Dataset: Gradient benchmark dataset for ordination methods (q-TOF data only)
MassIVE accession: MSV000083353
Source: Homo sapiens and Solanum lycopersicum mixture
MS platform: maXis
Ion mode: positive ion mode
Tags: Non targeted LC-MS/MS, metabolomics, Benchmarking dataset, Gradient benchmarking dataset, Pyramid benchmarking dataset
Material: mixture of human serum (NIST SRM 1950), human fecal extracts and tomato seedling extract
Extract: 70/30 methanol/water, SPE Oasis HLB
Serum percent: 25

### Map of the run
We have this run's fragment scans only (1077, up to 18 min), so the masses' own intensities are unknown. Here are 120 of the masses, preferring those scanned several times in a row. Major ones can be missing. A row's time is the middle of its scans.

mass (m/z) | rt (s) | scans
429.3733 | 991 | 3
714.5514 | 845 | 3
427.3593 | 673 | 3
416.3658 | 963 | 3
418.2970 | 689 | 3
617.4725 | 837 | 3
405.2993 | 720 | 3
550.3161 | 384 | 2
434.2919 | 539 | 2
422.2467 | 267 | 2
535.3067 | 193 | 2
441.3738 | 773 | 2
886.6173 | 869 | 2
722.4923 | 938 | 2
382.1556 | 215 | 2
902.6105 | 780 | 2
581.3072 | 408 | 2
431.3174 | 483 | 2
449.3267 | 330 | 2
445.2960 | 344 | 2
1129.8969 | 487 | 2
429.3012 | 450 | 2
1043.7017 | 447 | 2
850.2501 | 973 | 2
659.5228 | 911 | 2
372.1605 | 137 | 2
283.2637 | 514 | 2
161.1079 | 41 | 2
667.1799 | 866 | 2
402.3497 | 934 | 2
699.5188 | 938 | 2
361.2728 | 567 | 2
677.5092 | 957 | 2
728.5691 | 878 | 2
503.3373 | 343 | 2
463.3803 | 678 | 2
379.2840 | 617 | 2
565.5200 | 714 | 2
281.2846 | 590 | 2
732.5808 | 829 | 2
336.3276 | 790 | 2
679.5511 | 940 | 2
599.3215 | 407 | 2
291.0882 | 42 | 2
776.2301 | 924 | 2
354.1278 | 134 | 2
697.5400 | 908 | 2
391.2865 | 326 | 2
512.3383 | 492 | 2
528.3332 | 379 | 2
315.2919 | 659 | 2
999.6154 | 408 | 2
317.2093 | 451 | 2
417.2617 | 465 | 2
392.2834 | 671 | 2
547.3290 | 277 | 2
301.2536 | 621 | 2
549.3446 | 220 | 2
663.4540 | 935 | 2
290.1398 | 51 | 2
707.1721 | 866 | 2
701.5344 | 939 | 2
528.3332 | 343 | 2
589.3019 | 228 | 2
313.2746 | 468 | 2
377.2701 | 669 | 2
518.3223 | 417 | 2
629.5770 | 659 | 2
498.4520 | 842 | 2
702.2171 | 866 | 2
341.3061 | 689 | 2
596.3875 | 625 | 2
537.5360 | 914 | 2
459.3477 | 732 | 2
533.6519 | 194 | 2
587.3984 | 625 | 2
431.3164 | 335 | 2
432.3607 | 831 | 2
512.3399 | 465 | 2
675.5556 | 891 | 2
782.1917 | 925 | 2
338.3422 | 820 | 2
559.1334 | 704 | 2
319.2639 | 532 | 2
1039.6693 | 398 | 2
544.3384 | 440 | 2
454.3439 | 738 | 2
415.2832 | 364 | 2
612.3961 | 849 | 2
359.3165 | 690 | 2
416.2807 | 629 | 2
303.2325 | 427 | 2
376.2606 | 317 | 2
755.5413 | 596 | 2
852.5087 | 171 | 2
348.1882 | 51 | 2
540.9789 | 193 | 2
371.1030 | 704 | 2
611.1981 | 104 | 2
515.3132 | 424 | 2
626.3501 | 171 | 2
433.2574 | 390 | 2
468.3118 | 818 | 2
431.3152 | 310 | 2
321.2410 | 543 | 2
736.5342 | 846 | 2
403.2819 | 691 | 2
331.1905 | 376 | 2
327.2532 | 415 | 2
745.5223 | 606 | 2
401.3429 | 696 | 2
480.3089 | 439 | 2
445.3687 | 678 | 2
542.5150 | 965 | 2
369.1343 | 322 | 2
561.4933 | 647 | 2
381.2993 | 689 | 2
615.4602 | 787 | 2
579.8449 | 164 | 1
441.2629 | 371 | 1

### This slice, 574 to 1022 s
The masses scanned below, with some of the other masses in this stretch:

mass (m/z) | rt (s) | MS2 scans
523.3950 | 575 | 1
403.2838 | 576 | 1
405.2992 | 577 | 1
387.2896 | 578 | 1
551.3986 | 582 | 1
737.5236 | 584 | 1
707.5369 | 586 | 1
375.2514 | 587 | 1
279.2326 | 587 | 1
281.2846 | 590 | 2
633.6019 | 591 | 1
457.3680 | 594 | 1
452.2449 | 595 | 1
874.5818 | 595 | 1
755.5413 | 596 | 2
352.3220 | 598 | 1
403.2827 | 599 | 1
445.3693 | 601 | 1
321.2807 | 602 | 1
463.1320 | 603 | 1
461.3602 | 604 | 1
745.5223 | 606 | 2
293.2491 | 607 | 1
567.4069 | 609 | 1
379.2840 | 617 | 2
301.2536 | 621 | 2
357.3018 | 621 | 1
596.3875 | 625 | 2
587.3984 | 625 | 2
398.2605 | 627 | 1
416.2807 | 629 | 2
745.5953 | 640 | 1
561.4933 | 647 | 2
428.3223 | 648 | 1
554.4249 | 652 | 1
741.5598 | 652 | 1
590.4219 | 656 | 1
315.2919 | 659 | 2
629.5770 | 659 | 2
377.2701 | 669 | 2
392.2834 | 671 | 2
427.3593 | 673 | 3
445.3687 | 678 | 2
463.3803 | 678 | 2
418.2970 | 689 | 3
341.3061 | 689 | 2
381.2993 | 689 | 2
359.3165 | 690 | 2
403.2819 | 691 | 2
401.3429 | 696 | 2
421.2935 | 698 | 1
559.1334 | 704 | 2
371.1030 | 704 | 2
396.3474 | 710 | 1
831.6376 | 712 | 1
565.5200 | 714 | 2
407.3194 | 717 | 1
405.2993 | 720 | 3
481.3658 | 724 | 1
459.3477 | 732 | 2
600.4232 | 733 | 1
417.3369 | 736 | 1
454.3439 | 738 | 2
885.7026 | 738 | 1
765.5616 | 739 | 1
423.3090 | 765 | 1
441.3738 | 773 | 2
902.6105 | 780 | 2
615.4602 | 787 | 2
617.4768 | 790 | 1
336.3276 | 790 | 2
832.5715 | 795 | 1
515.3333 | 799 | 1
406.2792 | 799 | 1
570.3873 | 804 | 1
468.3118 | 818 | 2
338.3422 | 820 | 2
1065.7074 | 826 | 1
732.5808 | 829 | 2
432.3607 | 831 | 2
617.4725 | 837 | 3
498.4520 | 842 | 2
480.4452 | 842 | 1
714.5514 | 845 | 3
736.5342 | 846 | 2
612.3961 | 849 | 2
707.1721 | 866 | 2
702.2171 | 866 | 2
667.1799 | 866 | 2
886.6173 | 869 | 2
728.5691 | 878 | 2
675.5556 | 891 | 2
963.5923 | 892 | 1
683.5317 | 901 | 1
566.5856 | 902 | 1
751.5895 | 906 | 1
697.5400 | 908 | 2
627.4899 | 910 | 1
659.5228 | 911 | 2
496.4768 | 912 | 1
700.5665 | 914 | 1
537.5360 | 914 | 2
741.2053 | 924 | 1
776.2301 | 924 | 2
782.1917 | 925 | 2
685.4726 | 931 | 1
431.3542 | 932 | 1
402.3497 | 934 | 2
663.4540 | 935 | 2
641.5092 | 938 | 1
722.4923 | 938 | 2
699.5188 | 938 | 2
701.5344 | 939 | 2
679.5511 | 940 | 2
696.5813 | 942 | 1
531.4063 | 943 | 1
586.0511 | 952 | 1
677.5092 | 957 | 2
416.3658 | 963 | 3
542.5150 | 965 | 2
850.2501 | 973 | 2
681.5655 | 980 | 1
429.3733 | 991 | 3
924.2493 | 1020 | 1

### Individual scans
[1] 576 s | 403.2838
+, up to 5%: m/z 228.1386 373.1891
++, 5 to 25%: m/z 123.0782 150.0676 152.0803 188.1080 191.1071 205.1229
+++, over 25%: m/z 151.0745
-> Best ion formula, uncertain: C25H39O4+. This scan alone may not settle the call.
Peak formulas, by exact mass:
- 151.0745 C9H11O2+
- 191.1071 C12H15O2+
- 205.1229 C13H17O2+

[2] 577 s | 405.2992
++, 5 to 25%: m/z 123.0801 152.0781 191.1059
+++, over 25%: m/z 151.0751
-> Best ion formula, uncertain: C25H41O4+. This ion alone may not settle the call.
Peak formulas, by exact mass:
- 123.0801 C8H11O+
- 151.0751 C9H11O2+
- 191.1059 C12H15O2+

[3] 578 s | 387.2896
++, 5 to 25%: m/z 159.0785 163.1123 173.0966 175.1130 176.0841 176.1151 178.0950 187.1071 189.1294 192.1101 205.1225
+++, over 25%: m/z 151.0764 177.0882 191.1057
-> Best ion formula, uncertain: C25H39O3+.
Structure candidates, most likely first:
- 0.11 11'-Carboxy-gamma-chromanol, Cc1c(O)cc2c(c1C)OC(C)(CCCC(C)CCCC(C)CCC(=O)O)CC2 as [M+H-H2O]+
- 0.10 CCCCCCCC=CCC1(C)CCc2c(C)c(OC(C)=O)c(C)c(C)c2O1 as [M+H]+
- 0.06 CC(=O)C(C)CCCC(C)=CCCC1(C)CCc2c(C)c(O)c(C)c(C)c2O1 as [M+H]+
- 0.73 none of these
Peak formulas, by exact mass:
- 151.0764 C9H11O2+
- 163.1123 C11H15O+
- 173.0966 C12H13O+
- 175.1130 C12H15O+
- 191.1057 C12H15O2+
- 205.1225 C13H17O2+

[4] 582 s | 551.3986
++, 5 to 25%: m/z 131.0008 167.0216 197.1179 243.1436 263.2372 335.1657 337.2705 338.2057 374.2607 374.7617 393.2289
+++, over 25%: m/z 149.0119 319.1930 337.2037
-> No annotation.

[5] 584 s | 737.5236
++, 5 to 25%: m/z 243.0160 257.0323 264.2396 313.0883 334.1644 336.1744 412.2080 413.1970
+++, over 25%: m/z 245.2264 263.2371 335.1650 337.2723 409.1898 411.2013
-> No confident match or formula.

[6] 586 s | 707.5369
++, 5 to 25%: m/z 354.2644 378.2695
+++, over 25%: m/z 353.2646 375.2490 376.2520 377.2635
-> Tentative formulas, best first: C37H76N2O8P+ 0.16.

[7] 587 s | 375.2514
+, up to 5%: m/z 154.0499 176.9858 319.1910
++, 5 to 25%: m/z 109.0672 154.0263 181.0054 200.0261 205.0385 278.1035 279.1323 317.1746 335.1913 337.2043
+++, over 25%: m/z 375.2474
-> Best ion formula, uncertain: C21H36NaO4+.

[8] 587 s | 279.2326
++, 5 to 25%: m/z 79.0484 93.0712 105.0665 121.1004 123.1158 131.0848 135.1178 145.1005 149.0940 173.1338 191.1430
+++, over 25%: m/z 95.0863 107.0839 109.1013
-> Tentatively the lipid FA 18:3 (C18H30O2, [M+H]+).
Peak formulas, by exact mass:
- 95.0863 C7H11+
- 109.1013 C8H13+
- 121.1004 C9H13+
- 123.1158 C9H15+
- 131.0848 C10H11+
- 135.1178 C10H15+
- 145.1005 C11H13+
- 191.1430 C13H19O+

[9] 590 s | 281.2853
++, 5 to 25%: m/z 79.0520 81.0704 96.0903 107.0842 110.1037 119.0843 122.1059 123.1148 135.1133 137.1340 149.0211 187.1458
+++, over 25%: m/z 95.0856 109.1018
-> Likely formula C19H36O ([M+H]+, ion C19H37O+).
Peak formulas, by exact mass:
- 81.0704 C6H9+
- 95.0856 C7H11+
- 107.0842 C8H11+
- 109.1018 C8H13+

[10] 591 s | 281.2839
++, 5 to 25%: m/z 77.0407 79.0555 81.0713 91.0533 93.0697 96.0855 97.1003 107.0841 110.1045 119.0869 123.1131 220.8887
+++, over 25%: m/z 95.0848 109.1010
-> Best ion formula, uncertain: C19H37O+. This ion alone may not settle the call.
Peak formulas, by exact mass:
- 79.0555 C6H7+
- 93.0697 C7H9+
- 95.0848 C7H11+
- 97.1003 C7H13+
- 109.1010 C8H13+

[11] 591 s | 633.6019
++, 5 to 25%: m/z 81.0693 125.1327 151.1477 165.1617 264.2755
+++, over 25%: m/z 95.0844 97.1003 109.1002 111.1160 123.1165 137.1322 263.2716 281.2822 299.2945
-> Low-mass fragments fit 151.1477 C11H19+, 137.1322 C10H17+, 125.1327 C9H17+, 123.1165 C9H15+, 111.1160 C8H15+, 97.1003 C7H13+. Tentative formulas, best first: C45H77O+ 0.23.

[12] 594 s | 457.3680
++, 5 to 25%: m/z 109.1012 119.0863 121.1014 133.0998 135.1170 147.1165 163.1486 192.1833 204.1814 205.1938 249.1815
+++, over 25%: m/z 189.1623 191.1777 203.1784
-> Tentatively Oleanolic acid, CC1(C)CCC2(C(=O)O)CCC3(C)C(=CCC4C5(C)CCC(O)C(C)(C)C5CCC43C)C2C1 or a related isomer (C30H48O3, [M+H]+). Class: Prenol lipids.
Structure candidates for C30H48O3 [M+H]+, most likely first:
- 0.11 Oleanolic acid, CC1(C)CCC2(C(=O)O)CCC3(C)C(=CCC4C5(C)CCC(O)C(C)(C)C5CCC43C)C2C1
- 0.11 Ursolic acid, CC1CCC2(C(=O)O)CCC3(C)C(=CCC4C5(C)CCC(O)C(C)(C)C5CCC43C)C2C1C
- 0.07 Katonic acid, CC1(C(=O)O)CCC2(C)CCC3(C)C(=CCC4C5(C)CCC(O)C(C)(C)C5CCC43C)C2C1
- 0.05 Ursolic acid (Malol), CC1CC(C(=O)O)C2CCC3(C)C(=CCC4C5(C)CCC(O)C(C)(C)C5CCC43C)C2C1C
- 0.05 Oleanolic Acid (Caryophyllin), CC1(C)CC(C(=O)O)C2CCC3(C)C(=CCC4C5(C)CCC(O)C(C)(C)C5CCC43C)C2C1
- 0.61 none of these
Peak formulas, by exact mass:
- 109.1012 C8H13+
- 119.0863 C9H11+
- 121.1014 C9H13+
- 135.1170 C10H15+
- 147.1165 C11H15+
- 163.1486 C12H19+
- 189.1623 C14H21+
- 203.1784 C15H23+
- 205.1938 C15H25+

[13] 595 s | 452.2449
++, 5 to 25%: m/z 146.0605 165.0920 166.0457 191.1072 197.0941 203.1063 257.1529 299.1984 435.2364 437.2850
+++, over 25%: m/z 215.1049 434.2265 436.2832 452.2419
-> Unknown.

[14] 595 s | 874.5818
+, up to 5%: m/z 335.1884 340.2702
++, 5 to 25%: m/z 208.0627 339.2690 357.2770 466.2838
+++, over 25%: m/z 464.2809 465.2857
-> Likely formula C50H83NO9S ([M+H]+, ion C50H84NO9S+). Class: Steroids and steroid derivatives.
Structure candidates for C50H83NO9S [M+H]+, most likely first:
- 0.21 CC(CCC(=O)OC1CCC2(C)C(CCC3C2CC(O)C2(C)C(C(C)CCC(=O)NCCS(=O)(=O)O)CCC32)C1)C1CCC2C3C(O)CC4CC(O)CCC4(C)C3CCC12C
- 0.15 CC(CCC(=O)OC1CCC2(C)C(C1)CC(O)C1C2CCC2(C)C(C(C)CCC(=O)NCCS(=O)(=O)O)CCC12)C1CCC2C3C(O)CC4CC(O)CCC4(C)C3CCC12C
- 0.04 CC(CCC(=O)OC1CCC2(C)C(CCC3C2CC(O)C2(C)C(C(C)CCC(=O)NCCS(=O)(=O)O)CCC32)C1)C1CCC2C3CCC4CC(O)CCC4(C)C3CC(O)C12C (in silico)
- 0.03 CC(CCC(=O)OC1CC2CC(O)CCC2(C)C2CCC3(C)C(C(C)CCC(=O)NCCS(=O)(=O)O)CCC3C12)C1CCC2C3C(O)CC4CC(O)CCC4(C)C3CCC12C
- 0.57 none of these
Peak formulas, by exact mass:
- 208.0627 C7H14NO4S+
- 335.1884 C16H31O5S+
- 357.2770 C24H37O2+

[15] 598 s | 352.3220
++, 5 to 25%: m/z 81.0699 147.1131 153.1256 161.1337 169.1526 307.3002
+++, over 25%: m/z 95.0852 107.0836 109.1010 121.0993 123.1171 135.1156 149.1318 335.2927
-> Tentatively the lipid FA 22:3 (C22H38O2, [M+NH4]+).
Peak formulas, by exact mass:
- 81.0699 C6H9+
- 95.0852 C7H11+
- 109.1010 C8H13+
- 123.1171 C9H15+
- 135.1156 C10H15+
- 149.1318 C11H17+
- 161.1337 C12H17+
- 307.3002 C21H39O+
- 335.2927 C22H39O2+

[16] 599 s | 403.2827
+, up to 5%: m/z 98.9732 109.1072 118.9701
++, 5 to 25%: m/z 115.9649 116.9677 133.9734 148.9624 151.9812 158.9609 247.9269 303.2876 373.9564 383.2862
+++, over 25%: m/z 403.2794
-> Unknown.

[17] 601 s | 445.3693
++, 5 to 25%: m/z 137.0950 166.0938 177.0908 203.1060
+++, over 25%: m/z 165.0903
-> Likely formula C29H48O3 ([M+H]+, ion C29H49O3+). Class: Prenol lipids.
Structure candidates for C29H48O3 [M+H]+, most likely first:
- 0.09 Cc1c(C)c2c(c(C)c1O)CCC(C)(CCCC(C)CCCC(C)CCCC(C)C=O)O2 (in silico)
- 0.04 Cc1c(C)c2c(c(C)c1O)CCC(C)(CCCC(C)CCCC(C)CCCC1(C)CO1)O2 (in silico)
- 0.03 Cc1c(C)c2c(c(C)c1O)CC(=O)C(C)(CCCC(C)CCCC(C)CCCC(C)C)O2
- 0.84 none of these
Peak formulas, by exact mass:
- 137.0950 C9H13O+
- 165.0903 C10H13O2+
- 177.0908 C11H13O2+
- 203.1060 C13H15O2+

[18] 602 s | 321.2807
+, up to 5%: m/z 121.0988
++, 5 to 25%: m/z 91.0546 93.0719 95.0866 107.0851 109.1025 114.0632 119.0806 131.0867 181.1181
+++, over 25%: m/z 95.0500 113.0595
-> Likely formula C21H36O2 ([M+H]+, ion C21H37O2+). This scan alone may not settle the call.
Peak formulas, by exact mass:
- 91.0546 C7H7+
- 95.0500 C6H7O+
- 95.0866 C7H11+
- 107.0851 C8H11+
- 113.0595 C6H9O2+
- 131.0867 C10H11+

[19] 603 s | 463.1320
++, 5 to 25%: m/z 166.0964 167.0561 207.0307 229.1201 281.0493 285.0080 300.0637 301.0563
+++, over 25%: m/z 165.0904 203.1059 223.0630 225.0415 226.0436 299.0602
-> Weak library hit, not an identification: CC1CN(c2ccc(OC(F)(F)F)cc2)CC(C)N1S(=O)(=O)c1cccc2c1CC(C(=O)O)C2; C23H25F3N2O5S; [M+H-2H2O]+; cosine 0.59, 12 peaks.

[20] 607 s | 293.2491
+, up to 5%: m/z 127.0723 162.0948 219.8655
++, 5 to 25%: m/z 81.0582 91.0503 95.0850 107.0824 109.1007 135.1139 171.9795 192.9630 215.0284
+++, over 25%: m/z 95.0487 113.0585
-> Tentative formulas, best first: C19H33O2+ 0.75. Top candidate: [M+H]+ of C19H32O2. Under C19H33O2+: fragments: 113.0585 C6H9O2+, 109.1007 C8H13+, 95.0850 C7H11+, 95.0487 C6H7O+.

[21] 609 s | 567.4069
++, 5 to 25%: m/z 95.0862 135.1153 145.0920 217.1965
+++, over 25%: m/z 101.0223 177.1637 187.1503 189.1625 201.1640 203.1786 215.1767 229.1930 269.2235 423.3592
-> Best ion formula, uncertain: C36H55O5+. Class: Prenol lipids.
Peak formulas, by exact mass:
- 95.0862 C7H11+
- 101.0223 C4H5O3+
- 177.1637 C13H21+
- 189.1625 C14H21+
- 201.1640 C15H21+
- 203.1786 C15H23+
- 217.1965 C16H25+
- 423.3592 C30H47O+

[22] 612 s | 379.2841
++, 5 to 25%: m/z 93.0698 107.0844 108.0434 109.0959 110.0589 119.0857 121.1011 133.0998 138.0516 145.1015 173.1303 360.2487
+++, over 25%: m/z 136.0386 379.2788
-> Low-mass fragments fit 145.1015 C11H13+, 121.1011 C9H13+, 119.0857 C9H11+, 93.0698 C7H9+.

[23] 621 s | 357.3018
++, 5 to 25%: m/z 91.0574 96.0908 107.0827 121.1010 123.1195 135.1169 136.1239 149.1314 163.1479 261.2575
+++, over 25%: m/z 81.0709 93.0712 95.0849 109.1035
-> Low-mass fragments fit 135.1169 C10H15+, 121.1010 C9H13+, 81.0709 C6H9+.

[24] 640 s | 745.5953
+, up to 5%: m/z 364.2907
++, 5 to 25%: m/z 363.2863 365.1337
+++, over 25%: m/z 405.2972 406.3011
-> Tentative formulas, best first: C41H81N2O9+ 0.10.

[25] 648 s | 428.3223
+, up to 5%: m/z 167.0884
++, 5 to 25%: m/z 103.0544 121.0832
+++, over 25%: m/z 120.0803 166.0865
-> Low-mass fragments fit 120.0803 C8H10N+, 103.0544 C8H7+.

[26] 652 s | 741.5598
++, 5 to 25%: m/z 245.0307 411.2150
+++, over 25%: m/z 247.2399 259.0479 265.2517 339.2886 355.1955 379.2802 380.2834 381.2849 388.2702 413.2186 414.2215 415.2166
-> No confident match or formula.

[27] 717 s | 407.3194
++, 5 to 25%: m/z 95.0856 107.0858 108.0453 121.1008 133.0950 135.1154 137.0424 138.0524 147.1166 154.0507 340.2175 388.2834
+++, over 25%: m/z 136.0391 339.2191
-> Low-mass fragments fit 147.1166 C11H15+, 121.1008 C9H13+, 108.0453 C6H6NO+, 107.0858 C8H11+, 95.0856 C7H11+.

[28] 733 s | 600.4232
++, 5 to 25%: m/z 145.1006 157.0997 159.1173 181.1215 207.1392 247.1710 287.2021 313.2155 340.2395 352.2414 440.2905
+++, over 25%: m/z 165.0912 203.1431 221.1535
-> Low-mass fragments fit 159.1173 C12H15+.

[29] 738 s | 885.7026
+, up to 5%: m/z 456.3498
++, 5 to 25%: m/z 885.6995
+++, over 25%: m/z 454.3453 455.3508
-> Best ion formula, uncertain: C58H93O6+. This ion alone may not settle the call.
Peak formulas, by exact mass:
- 454.3453 C30H46O3+•
- 885.6995 C58H93O6+ (precursor)

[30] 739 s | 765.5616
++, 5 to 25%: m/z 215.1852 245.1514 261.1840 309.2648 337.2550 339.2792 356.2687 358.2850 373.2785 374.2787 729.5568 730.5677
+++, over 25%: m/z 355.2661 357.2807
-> Best ion formula, uncertain: C48H77O7+.
Structure candidates for C48H76O7 [M+H]+, most likely first:
- 0.14 CC(CCC(=O)OC1CCC2(C)C(CCC3C2CC(O)C2(C)C(C(C)CCC(=O)O)CCC32)C1)C1CCC2C3CCC4CC(O)CCC4(C)C3CC(=O)C12C
- 0.86 none of these
Peak formulas, by exact mass:
- 261.1840 C17H25O2+
- 337.2550 C24H33O+
- 357.2807 C24H37O2+

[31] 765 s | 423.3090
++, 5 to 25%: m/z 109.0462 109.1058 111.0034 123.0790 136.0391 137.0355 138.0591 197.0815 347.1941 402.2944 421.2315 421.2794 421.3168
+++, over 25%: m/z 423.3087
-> Not annotated.

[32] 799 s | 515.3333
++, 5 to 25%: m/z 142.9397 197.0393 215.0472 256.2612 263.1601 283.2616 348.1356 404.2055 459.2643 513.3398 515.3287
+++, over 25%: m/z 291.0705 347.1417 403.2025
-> Likely formula C31H47O4P ([M+H]+, ion C31H48O4P+).
Structure candidates for C31H47O4P [M+H]+, most likely first:
- 0.06 CC(=O)CP(=O)(Oc1ccc(C(C)(C)C)cc1C(C)(C)C)Oc1ccc(C(C)(C)C)cc1C(C)(C)C (in silico)
- 0.06 CC(C)(C)c1cc2c(c(C(C)(C)C)c1)OP(=O)(O)Oc1c(cc(C(C)(C)C)cc1C(C)(C)C)CCC2
- 0.88 none of these
Peak formulas, by exact mass:
- 215.0472 C9H12O4P+
- 347.1417 C19H24O4P+
- 403.2025 C23H32O4P+
- 459.2643 C27H40O4P+
- 515.3287 C31H48O4P+ (precursor)

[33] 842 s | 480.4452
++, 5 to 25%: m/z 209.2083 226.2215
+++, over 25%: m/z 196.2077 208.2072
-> Likely formula C30H57NO3 ([M+H]+, ion C30H58NO3+). This scan alone may not settle the call.
Peak formulas, by exact mass:
- 208.2072 C14H26N+

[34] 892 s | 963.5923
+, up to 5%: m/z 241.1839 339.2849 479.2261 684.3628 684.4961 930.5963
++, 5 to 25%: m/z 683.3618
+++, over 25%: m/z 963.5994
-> Best ion formula, uncertain: C53H88O13P+. This scan alone may not settle the call.

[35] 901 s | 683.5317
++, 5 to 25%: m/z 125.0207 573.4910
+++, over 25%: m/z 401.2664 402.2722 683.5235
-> Best ion formula, uncertain: C43H71O6+. This scan alone may not settle the call.
Peak formulas, by exact mass:
- 401.2664 C25H37O4+
- 573.4910 C37H65O4+
- 683.5235 C43H71O6+ (precursor)

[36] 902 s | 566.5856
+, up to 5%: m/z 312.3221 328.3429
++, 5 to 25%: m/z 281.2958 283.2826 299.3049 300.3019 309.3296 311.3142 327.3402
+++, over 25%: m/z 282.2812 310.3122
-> Tentative formulas, best first: C37H76NO2+ 0.29.

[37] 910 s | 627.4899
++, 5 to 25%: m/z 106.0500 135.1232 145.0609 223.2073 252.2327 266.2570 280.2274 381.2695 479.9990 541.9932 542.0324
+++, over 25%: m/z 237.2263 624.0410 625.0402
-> Low-mass fragments fit 106.0500 C3H8NO3+.

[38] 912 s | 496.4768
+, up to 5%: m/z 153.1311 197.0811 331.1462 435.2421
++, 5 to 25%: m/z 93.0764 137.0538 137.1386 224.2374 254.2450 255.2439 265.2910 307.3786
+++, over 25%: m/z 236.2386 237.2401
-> Tentatively the lipid Cer 31:1;O2 (C31H61NO3, [M+H]+). This scan alone may not settle the call.
Peak formulas, by exact mass:
- 224.2374 C15H30N+
- 236.2386 C16H30N+
- 265.2910 C19H37+

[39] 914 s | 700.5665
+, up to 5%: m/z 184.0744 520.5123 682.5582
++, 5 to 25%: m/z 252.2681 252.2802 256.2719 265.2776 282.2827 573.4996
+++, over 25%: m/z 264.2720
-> Best ion formula, uncertain: C40H79NO6P+. Much of the strong signal is not assigned to this ion.

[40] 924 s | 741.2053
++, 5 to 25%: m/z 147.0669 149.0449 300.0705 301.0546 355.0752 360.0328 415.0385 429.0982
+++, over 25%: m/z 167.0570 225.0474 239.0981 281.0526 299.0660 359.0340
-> Reads as siloxane background ion.

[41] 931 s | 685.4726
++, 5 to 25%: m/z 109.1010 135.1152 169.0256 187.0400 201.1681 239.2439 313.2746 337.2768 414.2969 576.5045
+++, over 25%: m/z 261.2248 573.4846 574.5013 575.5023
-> Low-mass fragments fit 109.1010 C8H13+.

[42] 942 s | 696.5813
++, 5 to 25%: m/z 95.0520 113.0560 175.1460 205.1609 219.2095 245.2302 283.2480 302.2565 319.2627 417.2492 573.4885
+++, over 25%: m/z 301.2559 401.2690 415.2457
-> No confident match or formula.

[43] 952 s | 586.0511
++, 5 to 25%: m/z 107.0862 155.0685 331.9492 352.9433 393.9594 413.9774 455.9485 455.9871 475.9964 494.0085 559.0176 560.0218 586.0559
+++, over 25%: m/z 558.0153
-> Neutral losses: C2H4 to 558.0153. Low-mass fragments fit 107.0862 C8H11+.

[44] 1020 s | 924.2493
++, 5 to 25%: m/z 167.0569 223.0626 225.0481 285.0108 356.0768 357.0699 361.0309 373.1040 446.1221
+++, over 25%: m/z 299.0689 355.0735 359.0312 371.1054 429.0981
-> Reads as siloxane background ion.

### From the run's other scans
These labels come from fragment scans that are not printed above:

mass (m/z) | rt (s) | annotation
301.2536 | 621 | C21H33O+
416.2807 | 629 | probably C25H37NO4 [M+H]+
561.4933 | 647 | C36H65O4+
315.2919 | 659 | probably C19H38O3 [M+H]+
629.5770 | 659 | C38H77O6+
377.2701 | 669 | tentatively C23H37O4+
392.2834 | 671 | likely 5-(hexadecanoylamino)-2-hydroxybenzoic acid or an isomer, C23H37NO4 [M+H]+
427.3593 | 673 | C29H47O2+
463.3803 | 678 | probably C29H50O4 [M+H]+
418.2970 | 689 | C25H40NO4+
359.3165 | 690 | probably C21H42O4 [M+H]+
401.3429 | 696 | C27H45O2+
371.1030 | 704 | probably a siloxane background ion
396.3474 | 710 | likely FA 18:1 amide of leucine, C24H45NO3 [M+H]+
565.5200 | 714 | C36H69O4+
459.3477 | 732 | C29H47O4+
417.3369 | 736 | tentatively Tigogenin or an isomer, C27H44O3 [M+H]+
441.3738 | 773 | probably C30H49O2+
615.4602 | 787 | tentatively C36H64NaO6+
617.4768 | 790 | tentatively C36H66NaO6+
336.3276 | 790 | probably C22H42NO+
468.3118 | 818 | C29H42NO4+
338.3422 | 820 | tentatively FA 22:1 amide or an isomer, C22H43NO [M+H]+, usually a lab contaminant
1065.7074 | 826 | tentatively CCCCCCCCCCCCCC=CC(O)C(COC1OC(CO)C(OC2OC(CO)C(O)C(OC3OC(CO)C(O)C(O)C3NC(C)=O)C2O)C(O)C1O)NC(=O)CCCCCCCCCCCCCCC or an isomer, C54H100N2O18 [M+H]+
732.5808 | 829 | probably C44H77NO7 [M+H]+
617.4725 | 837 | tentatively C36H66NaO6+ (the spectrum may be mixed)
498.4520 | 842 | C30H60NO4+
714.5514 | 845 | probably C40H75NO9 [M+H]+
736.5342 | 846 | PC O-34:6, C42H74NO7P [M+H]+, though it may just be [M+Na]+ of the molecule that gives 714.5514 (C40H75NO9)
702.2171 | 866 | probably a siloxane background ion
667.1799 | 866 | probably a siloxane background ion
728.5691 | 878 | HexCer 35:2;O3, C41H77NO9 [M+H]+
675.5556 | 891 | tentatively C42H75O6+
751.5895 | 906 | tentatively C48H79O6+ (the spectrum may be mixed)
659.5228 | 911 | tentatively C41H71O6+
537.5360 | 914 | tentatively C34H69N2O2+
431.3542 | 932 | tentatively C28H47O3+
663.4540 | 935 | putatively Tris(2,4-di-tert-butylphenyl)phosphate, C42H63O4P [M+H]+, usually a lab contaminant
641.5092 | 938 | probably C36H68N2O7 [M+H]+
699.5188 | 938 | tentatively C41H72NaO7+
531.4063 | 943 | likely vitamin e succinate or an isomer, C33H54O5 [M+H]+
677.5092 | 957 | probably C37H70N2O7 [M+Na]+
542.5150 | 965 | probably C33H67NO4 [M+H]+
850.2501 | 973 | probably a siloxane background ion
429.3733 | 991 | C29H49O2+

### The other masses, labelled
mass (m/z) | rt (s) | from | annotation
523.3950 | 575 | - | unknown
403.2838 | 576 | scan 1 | tentatively C25H39O4+
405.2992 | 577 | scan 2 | tentatively C25H41O4+
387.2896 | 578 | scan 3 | tentatively C25H39O3+
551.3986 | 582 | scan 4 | unknown
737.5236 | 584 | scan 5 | unknown
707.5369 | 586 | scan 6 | unknown
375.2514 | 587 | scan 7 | tentatively C21H36NaO4+
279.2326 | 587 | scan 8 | tentatively FA 18:3, C18H30O2 [M+H]+
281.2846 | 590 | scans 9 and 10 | probably C19H36O [M+H]+
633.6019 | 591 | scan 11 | unknown
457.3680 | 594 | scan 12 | tentatively Oleanolic acid or an isomer, C30H48O3 [M+H]+
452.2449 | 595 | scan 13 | unknown
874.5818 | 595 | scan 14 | probably C50H83NO9S [M+H]+
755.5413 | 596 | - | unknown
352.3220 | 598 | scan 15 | tentatively FA 22:3, C22H38O2 [M+NH4]+
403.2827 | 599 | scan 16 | unknown
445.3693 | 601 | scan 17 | probably C29H48O3 [M+H]+
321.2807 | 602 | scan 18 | probably C21H36O2 [M+H]+
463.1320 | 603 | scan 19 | unknown
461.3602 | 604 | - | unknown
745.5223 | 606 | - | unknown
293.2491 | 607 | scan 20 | unknown
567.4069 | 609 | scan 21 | tentatively C36H55O5+
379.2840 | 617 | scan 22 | unknown
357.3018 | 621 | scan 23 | unknown
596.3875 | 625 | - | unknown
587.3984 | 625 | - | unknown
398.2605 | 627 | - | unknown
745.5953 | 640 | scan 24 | unknown
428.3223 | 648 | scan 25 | unknown
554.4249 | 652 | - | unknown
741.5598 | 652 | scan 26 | unknown
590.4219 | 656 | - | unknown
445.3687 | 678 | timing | probably [M+H-H2O]+ of the molecule that gives 463.3803 (C29H50O4)
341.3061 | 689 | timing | probably [M+H-H2O]+ of the molecule that gives 359.3165 (C21H42O4)
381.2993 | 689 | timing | probably [M+Na]+ of the molecule that gives 359.3165 (C21H42O4)
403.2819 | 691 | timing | probably [M+2Na-H]+ of the molecule that gives 359.3165 (C21H42O4)
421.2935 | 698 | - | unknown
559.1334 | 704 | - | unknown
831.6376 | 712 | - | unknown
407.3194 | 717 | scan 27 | unknown
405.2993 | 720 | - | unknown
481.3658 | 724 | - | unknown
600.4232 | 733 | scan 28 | unknown
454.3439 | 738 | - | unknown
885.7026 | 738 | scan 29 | tentatively C58H93O6+
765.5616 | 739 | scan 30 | tentatively C48H77O7+
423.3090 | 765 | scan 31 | unknown
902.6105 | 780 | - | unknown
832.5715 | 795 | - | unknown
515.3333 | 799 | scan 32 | probably C31H47O4P [M+H]+
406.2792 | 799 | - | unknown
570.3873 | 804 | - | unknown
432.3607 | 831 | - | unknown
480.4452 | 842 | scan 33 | probably C30H57NO3 [M+H]+
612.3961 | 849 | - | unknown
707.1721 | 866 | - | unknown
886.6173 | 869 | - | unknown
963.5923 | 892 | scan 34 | tentatively C53H88O13P+
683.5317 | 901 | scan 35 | tentatively C43H71O6+
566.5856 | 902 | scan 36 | unknown
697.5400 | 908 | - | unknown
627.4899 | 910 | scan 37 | unknown
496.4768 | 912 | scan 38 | tentatively Cer 31:1;O2, C31H61NO3 [M+H]+
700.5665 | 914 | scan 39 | tentatively C40H79NO6P+ (the spectrum may be mixed)
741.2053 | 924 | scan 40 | probably a siloxane background ion
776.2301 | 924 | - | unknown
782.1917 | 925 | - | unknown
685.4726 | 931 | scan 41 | unknown
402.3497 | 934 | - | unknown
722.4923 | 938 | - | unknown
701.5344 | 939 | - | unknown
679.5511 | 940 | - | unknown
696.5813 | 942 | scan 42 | unknown
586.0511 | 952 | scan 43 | unknown
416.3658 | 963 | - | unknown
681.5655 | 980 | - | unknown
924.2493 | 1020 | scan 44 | probably a siloxane background ion

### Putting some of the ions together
- At 678 s, 2 masses probably come from one molecule, C29H50O4: 463.3803 [M+H]+ and 445.3687 [M+H-H2O]+.
- At 690 s, 4 masses probably come from one molecule, C21H42O4: 359.3165 [M+H]+, 381.2993 [M+Na]+, 341.3061 [M+H-H2O]+ and 403.2819 [M+2Na-H]+.